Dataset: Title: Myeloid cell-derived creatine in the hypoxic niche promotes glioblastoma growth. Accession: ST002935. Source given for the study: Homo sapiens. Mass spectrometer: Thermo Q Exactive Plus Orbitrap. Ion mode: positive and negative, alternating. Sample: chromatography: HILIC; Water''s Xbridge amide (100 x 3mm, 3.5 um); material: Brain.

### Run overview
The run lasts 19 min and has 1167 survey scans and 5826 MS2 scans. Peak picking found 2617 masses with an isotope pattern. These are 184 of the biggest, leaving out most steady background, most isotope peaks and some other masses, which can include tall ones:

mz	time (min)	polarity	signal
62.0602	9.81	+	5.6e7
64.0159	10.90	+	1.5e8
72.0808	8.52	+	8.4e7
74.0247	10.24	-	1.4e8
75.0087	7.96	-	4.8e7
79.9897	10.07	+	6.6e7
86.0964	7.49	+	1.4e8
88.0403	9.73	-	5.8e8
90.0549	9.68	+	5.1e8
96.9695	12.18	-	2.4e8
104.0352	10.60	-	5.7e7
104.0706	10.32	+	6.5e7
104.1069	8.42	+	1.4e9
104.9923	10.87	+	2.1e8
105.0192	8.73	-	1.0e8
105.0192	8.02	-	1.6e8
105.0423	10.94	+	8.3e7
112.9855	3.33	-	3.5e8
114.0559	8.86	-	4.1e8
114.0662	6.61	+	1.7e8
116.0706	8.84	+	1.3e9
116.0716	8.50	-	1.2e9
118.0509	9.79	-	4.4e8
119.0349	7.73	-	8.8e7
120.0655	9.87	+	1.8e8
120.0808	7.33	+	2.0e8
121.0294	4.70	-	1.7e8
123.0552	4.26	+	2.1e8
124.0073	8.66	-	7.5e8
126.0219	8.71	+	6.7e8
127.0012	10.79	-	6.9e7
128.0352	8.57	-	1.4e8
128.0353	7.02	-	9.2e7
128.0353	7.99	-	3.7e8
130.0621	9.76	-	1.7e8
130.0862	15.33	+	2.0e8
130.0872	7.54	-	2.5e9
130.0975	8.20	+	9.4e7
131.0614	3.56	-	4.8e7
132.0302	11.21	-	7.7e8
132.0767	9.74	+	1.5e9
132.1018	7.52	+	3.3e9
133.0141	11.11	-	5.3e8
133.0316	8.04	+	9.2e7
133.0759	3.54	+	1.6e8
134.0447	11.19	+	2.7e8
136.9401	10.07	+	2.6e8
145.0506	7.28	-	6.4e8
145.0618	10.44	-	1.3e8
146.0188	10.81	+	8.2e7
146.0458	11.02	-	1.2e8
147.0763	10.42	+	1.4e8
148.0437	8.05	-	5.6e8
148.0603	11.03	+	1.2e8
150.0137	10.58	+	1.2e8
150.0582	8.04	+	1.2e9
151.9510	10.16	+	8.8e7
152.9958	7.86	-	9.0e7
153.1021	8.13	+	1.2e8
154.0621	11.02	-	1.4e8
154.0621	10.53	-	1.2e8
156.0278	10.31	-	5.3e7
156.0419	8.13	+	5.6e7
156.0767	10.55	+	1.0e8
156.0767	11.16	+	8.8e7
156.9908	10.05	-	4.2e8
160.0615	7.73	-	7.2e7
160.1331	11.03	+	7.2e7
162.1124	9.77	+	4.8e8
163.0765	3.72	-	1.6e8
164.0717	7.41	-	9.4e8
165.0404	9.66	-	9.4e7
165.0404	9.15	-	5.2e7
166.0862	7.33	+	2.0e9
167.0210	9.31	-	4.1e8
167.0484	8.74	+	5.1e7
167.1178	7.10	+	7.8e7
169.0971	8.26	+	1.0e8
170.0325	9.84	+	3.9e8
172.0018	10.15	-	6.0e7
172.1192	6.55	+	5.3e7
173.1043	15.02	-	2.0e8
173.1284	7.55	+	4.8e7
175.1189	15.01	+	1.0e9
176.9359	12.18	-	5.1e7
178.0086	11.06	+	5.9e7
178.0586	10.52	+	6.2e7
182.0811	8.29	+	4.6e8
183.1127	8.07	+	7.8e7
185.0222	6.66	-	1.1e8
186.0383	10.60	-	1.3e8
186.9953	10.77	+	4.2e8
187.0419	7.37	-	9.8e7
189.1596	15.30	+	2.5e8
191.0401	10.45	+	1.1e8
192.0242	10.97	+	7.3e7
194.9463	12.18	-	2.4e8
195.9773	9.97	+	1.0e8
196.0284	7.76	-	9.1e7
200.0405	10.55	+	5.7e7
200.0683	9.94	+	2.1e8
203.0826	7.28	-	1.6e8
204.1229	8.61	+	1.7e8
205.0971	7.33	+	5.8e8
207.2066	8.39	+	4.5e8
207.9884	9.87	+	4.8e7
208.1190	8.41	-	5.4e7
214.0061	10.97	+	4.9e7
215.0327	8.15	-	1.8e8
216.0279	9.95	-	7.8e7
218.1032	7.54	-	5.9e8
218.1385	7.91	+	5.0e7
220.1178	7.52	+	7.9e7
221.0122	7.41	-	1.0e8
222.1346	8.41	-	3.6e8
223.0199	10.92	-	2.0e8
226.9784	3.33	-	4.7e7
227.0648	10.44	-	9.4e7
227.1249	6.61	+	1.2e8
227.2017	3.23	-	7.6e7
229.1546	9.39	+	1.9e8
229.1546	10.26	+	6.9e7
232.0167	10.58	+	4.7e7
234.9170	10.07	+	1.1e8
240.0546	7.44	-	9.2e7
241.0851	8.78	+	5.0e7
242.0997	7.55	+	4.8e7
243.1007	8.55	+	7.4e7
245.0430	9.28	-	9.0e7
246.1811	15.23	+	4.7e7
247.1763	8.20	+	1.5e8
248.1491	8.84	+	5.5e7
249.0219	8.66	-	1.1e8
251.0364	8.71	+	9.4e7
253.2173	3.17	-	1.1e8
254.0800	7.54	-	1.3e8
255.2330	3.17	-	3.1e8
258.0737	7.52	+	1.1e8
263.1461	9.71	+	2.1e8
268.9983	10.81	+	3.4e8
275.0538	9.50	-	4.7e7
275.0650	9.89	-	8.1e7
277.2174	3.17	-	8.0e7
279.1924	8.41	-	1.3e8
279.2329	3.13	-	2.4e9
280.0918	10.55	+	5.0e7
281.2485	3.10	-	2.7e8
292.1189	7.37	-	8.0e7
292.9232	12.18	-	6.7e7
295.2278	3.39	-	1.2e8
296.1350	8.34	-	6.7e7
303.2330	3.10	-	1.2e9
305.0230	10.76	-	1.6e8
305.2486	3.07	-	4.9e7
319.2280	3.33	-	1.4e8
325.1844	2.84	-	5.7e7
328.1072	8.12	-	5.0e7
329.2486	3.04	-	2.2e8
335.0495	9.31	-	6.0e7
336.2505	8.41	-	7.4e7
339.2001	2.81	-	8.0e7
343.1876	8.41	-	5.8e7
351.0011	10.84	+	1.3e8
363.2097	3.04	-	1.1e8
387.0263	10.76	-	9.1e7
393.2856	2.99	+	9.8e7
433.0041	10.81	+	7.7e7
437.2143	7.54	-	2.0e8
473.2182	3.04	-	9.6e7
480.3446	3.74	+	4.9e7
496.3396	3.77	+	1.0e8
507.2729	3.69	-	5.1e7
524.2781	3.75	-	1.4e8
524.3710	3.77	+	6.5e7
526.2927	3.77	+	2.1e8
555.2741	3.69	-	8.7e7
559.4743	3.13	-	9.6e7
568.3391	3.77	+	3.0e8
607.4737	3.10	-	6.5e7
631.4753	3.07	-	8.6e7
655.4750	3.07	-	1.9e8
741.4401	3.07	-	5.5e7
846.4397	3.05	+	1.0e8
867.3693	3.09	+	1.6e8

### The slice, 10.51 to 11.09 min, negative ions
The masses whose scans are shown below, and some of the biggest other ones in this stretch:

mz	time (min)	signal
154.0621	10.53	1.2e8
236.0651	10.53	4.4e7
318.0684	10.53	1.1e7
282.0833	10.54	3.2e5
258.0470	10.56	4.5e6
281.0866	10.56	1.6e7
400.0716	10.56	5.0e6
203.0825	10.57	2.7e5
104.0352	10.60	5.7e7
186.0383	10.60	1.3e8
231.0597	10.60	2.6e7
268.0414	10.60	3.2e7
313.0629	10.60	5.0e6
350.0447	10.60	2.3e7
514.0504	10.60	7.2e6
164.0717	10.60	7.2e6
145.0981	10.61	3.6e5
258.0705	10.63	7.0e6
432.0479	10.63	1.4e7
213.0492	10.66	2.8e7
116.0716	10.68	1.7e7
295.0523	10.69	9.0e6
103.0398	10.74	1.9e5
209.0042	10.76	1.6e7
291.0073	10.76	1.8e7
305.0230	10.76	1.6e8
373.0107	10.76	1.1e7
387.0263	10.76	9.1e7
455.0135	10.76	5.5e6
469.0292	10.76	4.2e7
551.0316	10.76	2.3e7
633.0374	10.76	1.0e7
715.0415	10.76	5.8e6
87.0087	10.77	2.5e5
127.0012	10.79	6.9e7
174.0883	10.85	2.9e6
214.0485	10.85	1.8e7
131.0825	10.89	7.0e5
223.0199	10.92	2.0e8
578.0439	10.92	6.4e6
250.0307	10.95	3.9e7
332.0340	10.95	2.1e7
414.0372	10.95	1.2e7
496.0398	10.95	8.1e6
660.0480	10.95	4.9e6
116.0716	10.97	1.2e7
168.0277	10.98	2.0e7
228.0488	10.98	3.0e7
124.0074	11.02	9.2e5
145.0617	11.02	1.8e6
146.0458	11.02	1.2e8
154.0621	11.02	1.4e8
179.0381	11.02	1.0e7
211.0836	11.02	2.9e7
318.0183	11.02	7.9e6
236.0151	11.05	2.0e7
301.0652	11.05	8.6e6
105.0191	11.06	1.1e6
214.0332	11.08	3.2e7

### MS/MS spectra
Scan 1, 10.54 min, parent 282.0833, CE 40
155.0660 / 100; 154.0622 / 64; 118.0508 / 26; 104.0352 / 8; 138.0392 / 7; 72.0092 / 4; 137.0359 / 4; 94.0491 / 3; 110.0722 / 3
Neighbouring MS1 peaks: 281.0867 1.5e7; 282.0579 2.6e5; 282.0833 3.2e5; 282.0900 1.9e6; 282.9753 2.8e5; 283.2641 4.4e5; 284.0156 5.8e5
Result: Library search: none. No confident formula. Fragments with one fitting formula: 154.0622 C6H8N3O2-, 118.0508 C4H8NO3-, 104.0352 C3H6NO3-. The spectrum may be mixed.

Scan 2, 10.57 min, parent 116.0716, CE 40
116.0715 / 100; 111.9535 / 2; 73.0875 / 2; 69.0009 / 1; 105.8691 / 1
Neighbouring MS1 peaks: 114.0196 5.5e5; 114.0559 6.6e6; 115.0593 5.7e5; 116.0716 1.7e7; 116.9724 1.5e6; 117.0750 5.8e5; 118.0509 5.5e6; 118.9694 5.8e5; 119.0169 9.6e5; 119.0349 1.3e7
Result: Best ion formula, uncertain: C5H10NO2-.

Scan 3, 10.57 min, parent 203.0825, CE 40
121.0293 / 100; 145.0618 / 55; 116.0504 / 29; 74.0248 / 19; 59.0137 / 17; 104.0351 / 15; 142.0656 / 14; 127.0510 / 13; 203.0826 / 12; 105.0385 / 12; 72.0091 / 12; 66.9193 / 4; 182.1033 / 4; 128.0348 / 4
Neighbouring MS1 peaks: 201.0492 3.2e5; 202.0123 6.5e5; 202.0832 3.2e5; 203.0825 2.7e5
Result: Ion C11H11N2O2-, likely [M-H]- of C11H12N2O2; structure open.
Ranked candidates for C11H12N2O2 [M-H]-: 0.14 Tryptophan, NC(Cc1c[nH]c2ccccc12)C(=O)O; 0.08 2-amino-3-(3H-indol-3-yl)propanoic acid, NC(CC1C=Nc2ccccc21)C(=O)O; 0.03 Isotryptophan, NC(Cc1cc2ccccc2[nH]1)C(=O)O; 0.75 something else
Peaks: 203.0826: C11H11N2O2- precursor; 142.0656: C10H8N- (loss of CH3NO2); 127.0510: C5H7N2O2- (loss of C6H4); 121.0293: C7H5O2- (loss of C4H6N2); 116.0504: C8H6N- (loss of C3H5NO2); 74.0248: C2H4NO2-; 72.0091: C2H2NO2-; 59.0137: C2H3O2-

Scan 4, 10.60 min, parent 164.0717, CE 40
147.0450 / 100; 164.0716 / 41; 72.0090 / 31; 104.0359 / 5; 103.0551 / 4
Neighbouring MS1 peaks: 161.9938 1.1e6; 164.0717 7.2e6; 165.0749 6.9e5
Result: Tentatively Phenylalanine, NC(Cc1ccccc1)C(=O)O (C9H11NO2, [M-H]-). Likely class: Carboxylic acids and derivatives.
Ranked candidates for C9H11NO2 [M-H]-: 0.66 Phenylalanine, NC(Cc1ccccc1)C(=O)O; 0.34 something else
Peaks: 164.0716: C9H10NO2- precursor; 147.0450: C9H7O2- (loss of NH3); 103.0551: C8H7- (loss of CH3NO2); 72.0090: C2H2NO2- (loss of C7H8)

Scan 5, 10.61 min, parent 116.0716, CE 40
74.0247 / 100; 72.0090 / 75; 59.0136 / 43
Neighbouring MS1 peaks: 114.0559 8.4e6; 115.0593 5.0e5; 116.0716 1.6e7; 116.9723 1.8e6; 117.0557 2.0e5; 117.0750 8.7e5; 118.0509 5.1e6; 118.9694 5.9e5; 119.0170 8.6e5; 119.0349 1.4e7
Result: Composition C5H10NO2-; not identified further. Likely class: Carboxylic acids and derivatives.
Peaks: 74.0247: C2H4NO2- (loss of C3H6); 72.0090: C2H2NO2- (loss of C3H8); 59.0136: C2H3O2- (loss of C3H7N)

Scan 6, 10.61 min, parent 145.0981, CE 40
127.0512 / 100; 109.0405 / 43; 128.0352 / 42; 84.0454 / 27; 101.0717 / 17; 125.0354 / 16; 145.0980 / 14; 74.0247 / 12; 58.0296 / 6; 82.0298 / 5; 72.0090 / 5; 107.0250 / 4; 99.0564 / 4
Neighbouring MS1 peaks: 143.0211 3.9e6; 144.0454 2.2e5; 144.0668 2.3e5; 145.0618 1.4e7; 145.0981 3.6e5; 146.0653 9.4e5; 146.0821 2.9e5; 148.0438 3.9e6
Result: Composition C6H13N2O2-; not identified further. Much of the strong signal is not assigned to this ion. The spectrum may be mixed.

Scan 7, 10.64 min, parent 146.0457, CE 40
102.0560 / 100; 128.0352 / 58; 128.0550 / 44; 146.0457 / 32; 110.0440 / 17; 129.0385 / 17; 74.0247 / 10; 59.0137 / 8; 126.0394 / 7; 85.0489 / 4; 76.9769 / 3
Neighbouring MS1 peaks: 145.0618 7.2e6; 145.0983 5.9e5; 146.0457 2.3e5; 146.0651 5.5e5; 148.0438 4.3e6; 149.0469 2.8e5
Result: Composition C5H8NO4-; not identified further. Likely class: Carboxylic acids and derivatives.
Peaks: 146.0457: C5H8NO4- precursor; 128.0352: C5H6NO3- (loss of H2O); 102.0560: C4H8NO2- (loss of CO2); 74.0247: C2H4NO2- (loss of C3H4O2); 59.0137: C2H3O2- (loss of C3H5NO2)

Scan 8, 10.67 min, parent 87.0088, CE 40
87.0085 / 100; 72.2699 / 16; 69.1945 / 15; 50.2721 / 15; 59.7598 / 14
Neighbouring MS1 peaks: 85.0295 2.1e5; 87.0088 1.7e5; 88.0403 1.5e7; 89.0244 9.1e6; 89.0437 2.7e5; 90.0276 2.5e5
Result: Composition C3H3O3-; not identified further. This ion alone may not settle the call.

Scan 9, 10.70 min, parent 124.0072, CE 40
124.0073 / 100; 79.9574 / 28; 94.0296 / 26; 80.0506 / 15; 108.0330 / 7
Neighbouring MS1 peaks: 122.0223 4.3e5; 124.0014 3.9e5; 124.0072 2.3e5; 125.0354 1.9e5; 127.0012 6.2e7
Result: [M-H]- of C2H7NO3S; probably Taurine, NCCS(=O)(=O)O or a near isomer. The spectrum may be mixed.

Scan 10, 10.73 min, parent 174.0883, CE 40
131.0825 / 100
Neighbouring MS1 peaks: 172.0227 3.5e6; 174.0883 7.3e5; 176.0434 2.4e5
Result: Ion C6H12N3O3-, likely [M-H]- of C6H13N3O3; structure open. Likely class: Carboxylic acids and derivatives.
Ranked candidates for C6H13N3O3 [M-H]-: 0.38 Citrulline, NC(=O)NCCCC(N)C(=O)O; 0.62 something else
Peaks: 131.0825: C5H11N2O2- (loss of HNCO)

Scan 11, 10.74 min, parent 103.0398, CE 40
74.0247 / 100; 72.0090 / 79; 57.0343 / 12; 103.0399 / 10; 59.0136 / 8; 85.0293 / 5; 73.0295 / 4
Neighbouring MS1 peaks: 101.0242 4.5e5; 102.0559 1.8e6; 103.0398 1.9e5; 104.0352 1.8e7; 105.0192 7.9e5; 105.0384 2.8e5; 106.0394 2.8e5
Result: Composition C4H7O3-; not identified further. Much of the strong signal is not assigned to this ion.

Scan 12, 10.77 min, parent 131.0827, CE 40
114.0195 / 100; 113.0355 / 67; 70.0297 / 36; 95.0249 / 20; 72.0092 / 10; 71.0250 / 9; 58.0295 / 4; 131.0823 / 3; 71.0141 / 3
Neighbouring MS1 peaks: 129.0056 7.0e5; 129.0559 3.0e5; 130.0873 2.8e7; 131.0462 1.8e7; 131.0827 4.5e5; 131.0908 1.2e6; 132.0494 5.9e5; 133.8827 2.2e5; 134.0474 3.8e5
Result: Elutes with scan 10, which has this ion among its fragments, so it may be a piece broken off in the ion source. Going by this scan only: Composition C5H11N2O2-; not identified further. Much of the strong signal is not assigned to this ion. The spectrum may be mixed.

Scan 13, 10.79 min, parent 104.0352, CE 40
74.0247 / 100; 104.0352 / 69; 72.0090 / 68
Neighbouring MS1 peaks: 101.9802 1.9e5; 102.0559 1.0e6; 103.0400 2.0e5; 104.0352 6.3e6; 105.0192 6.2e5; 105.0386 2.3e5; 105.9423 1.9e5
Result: Ion C3H6NO3-, likely [M-H]- of C3H7NO3; structure open.
Ranked candidates for C3H7NO3 [M-H]-: 0.48 SERINE, NC(CO)C(=O)O; 0.14 2,3-dihydroxypropanamide, NC(=O)C(O)CO; 0.03 N,2-dihydroxy-N-methylacetamide, CN(O)C(=O)CO (in silico); 0.35 something else
Peaks: 104.0352: C3H6NO3- precursor; 74.0247: C2H4NO2- (loss of CH2O); 72.0090: C2H2NO2- (loss of CH4O)

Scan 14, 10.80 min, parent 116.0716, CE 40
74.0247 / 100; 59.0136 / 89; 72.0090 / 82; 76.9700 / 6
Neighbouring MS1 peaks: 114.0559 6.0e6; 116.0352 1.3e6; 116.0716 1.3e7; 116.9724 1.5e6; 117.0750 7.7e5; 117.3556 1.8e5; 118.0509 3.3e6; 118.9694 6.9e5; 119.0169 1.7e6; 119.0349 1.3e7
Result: Composition C5H10NO2-; not identified further. Likely class: Carboxylic acids and derivatives.
Peaks: 74.0247: C2H4NO2- (loss of C3H6); 72.0090: C2H2NO2- (loss of C3H8); 59.0136: C2H3O2- (loss of C3H7N)

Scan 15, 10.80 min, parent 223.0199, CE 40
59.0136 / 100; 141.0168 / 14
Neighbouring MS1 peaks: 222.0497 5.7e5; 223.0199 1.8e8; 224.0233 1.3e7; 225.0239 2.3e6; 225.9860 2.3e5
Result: Likely salt cluster ion: C6H9O6Na2-.

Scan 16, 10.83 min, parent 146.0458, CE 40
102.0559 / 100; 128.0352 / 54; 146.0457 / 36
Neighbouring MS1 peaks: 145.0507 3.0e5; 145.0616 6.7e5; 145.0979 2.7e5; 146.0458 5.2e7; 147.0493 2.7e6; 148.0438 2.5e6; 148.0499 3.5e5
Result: Composition C5H8NO4-; not identified further. Likely class: Carboxylic acids and derivatives.
Peaks: 146.0457: C5H8NO4- precursor; 128.0352: C5H6NO3- (loss of H2O); 102.0559: C4H8NO2- (loss of CO2)

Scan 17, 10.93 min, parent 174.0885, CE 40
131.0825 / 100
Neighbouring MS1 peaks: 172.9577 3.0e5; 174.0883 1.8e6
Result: Best ion formula, uncertain: C6H12N3O3-.
Ranked candidates for C6H13N3O3 [M-H]-: 0.14 Citrulline, NC(=O)NCCCC(N)C(=O)O; 0.86 something else
Peaks: 131.0825: C5H11N2O2- (loss of HNCO)

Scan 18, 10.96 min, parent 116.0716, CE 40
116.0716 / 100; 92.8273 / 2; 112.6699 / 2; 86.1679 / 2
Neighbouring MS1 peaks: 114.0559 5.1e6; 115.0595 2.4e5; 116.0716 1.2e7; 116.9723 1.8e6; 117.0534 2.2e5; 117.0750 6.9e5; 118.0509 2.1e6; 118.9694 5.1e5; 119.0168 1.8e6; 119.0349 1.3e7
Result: Composition C5H10NO2-; not identified further. A better scan would help confirm this.

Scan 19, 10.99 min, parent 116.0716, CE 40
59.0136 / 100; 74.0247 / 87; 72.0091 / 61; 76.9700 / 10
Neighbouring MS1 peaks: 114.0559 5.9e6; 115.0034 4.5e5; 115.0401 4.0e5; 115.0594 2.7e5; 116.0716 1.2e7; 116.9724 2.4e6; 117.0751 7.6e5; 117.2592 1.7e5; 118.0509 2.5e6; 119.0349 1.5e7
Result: Composition C5H10NO2-; not identified further.
Peaks: 74.0247: C2H4NO2- (loss of C3H6); 72.0091: C2H2NO2- (loss of C3H8); 59.0136: C2H3O2- (loss of C3H7N)

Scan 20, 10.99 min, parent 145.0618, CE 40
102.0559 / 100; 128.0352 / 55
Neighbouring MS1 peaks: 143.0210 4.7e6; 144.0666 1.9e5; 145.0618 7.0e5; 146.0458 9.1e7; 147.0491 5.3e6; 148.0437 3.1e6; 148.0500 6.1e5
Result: Composition C5H9N2O3-; not identified further. Likely class: Carboxylic acids and derivatives.
Peaks: 128.0352: C5H6NO3- (loss of NH3); 102.0559: C4H8NO2- (loss of HNCO)

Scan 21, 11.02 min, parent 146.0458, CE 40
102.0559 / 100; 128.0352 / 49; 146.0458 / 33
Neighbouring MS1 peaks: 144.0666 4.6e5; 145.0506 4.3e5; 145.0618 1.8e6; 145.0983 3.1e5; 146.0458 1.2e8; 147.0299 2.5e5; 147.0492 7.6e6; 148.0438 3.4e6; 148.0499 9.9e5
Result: Composition C5H8NO4-; not identified further.
Peaks: 146.0458: C5H8NO4- precursor; 128.0352: C5H6NO3- (loss of H2O); 102.0559: C4H8NO2- (loss of CO2)

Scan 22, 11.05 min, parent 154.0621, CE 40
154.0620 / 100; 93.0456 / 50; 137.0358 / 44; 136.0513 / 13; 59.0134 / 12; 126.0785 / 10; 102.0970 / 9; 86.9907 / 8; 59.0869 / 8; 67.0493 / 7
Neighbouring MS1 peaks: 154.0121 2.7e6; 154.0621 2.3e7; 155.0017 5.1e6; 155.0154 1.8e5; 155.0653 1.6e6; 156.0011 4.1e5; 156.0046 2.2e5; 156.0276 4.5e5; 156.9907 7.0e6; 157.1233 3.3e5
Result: Composition C6H8N3O2-; not identified further.
Peaks: 154.0620: C6H8N3O2- precursor; 137.0358: C6H5N2O2- (loss of NH3); 136.0513: C6H6N3O- (loss of H2O); 93.0456: C5H5N2- (loss of CH3NO2); 59.0134: C2H3O2- (loss of C4H5N3)

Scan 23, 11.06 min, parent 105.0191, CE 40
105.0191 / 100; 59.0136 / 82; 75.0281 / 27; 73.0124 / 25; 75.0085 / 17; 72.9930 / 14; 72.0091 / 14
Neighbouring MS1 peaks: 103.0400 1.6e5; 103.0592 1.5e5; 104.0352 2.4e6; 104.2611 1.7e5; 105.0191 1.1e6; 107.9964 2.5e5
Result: Composition C3H5O4-; not identified further.
Peaks: 105.0191: C3H5O4- precursor; 75.0085: C2H3O3- (loss of CH2O); 72.9930: C2HO3- (loss of CH4O); 59.0136: C2H3O2- (loss of CH2O2)

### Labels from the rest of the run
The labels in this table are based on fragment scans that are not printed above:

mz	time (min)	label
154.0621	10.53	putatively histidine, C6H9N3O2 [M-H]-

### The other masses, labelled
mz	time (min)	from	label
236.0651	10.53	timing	probably [M-H+CH3COONa]- of the molecule that gives 154.0621 (putatively histidine)
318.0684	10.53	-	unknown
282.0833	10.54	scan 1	unknown
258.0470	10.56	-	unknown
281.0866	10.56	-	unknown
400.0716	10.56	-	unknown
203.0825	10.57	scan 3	probably C11H12N2O2 [M-H]-
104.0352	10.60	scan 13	probably C3H7NO3 [M-H]-
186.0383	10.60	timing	probably [M-H+CH3COONa]- of the molecule that gives 104.0352 (C3H7NO3)
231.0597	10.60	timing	probably [2M+Na-2H]- of the molecule that gives 104.0352 (C3H7NO3)
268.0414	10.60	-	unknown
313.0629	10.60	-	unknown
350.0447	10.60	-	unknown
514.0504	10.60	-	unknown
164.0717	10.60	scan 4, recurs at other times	tentatively Phenylalanine, C9H11NO2 [M-H]- (perhaps background, or a peak's tail)
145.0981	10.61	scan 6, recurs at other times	probably C6H13N2O2- (the spectrum may be mixed) (perhaps background, or a peak's tail)
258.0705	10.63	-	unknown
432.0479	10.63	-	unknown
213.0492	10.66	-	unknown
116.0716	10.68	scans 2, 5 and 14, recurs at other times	tentatively C5H10NO2- (perhaps background, or a peak's tail)
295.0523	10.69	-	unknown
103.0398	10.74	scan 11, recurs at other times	probably C4H7O3- (the spectrum may be mixed) (perhaps background, or a peak's tail)
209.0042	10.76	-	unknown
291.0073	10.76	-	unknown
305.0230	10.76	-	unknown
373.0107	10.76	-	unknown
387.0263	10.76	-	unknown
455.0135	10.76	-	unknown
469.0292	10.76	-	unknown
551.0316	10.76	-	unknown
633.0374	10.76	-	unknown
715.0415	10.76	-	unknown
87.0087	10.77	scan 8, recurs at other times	probably C3H3O3- (perhaps background, or a peak's tail)
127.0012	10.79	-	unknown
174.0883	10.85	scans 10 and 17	probably C6H13N3O3 [M-H]-
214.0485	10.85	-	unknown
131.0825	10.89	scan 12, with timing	C5H11N2O2-, probably an in-source fragment of the molecule that gives 174.0883 (C6H13N3O3)
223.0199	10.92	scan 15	probably a salt cluster ion
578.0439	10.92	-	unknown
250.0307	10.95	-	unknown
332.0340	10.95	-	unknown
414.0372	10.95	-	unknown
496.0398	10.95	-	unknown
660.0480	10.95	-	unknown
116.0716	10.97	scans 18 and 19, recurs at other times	probably C5H10NO2- (perhaps background, or a peak's tail)
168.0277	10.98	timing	probably [M+Na-2H]- of the molecule that gives 146.0458 (C5H9NO4)
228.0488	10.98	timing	probably [M-H+CH3COONa]- of the molecule that gives 146.0458 (C5H9NO4)
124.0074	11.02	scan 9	likely Taurine or an isomer, C2H7NO3S [M-H]- (the spectrum may be mixed)
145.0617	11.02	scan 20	C5H9N2O3-
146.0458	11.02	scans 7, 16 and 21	C5H8NO4-, which with 168.0277, 214.0332 and 228.0488 fits [M-H]- of C5H9NO4
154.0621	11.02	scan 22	C6H8N3O2-
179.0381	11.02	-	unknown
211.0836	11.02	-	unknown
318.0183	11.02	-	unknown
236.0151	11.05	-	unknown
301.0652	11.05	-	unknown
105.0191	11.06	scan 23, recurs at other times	C3H5O4- (perhaps background, or a peak's tail)
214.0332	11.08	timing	probably [M-H+HCOONa]- of the molecule that gives 146.0458 (C5H9NO4)

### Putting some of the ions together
- At 10.53 min, 2 masses probably come from one molecule, putatively histidine (C6H9N3O2): 154.0621 [M-H]- and 236.0651 [M-H+CH3COONa]-.
- At 10.60 min, 3 masses probably come from one molecule, C3H7NO3: 104.0352 [M-H]-, 186.0383 [M-H+CH3COONa]- and 231.0597 [2M+Na-2H]-.
- At 10.85 min, 2 masses probably come from one molecule, C6H13N3O3: 174.0883 [M-H]- and 131.0825 fragment.
- At 11.02 min, 4 masses probably come from one molecule, C5H9NO4: 146.0458 [M-H]-, 168.0277 [M+Na-2H]-, 214.0332 [M-H+HCOONa]- and 228.0488 [M-H+CH3COONa]-.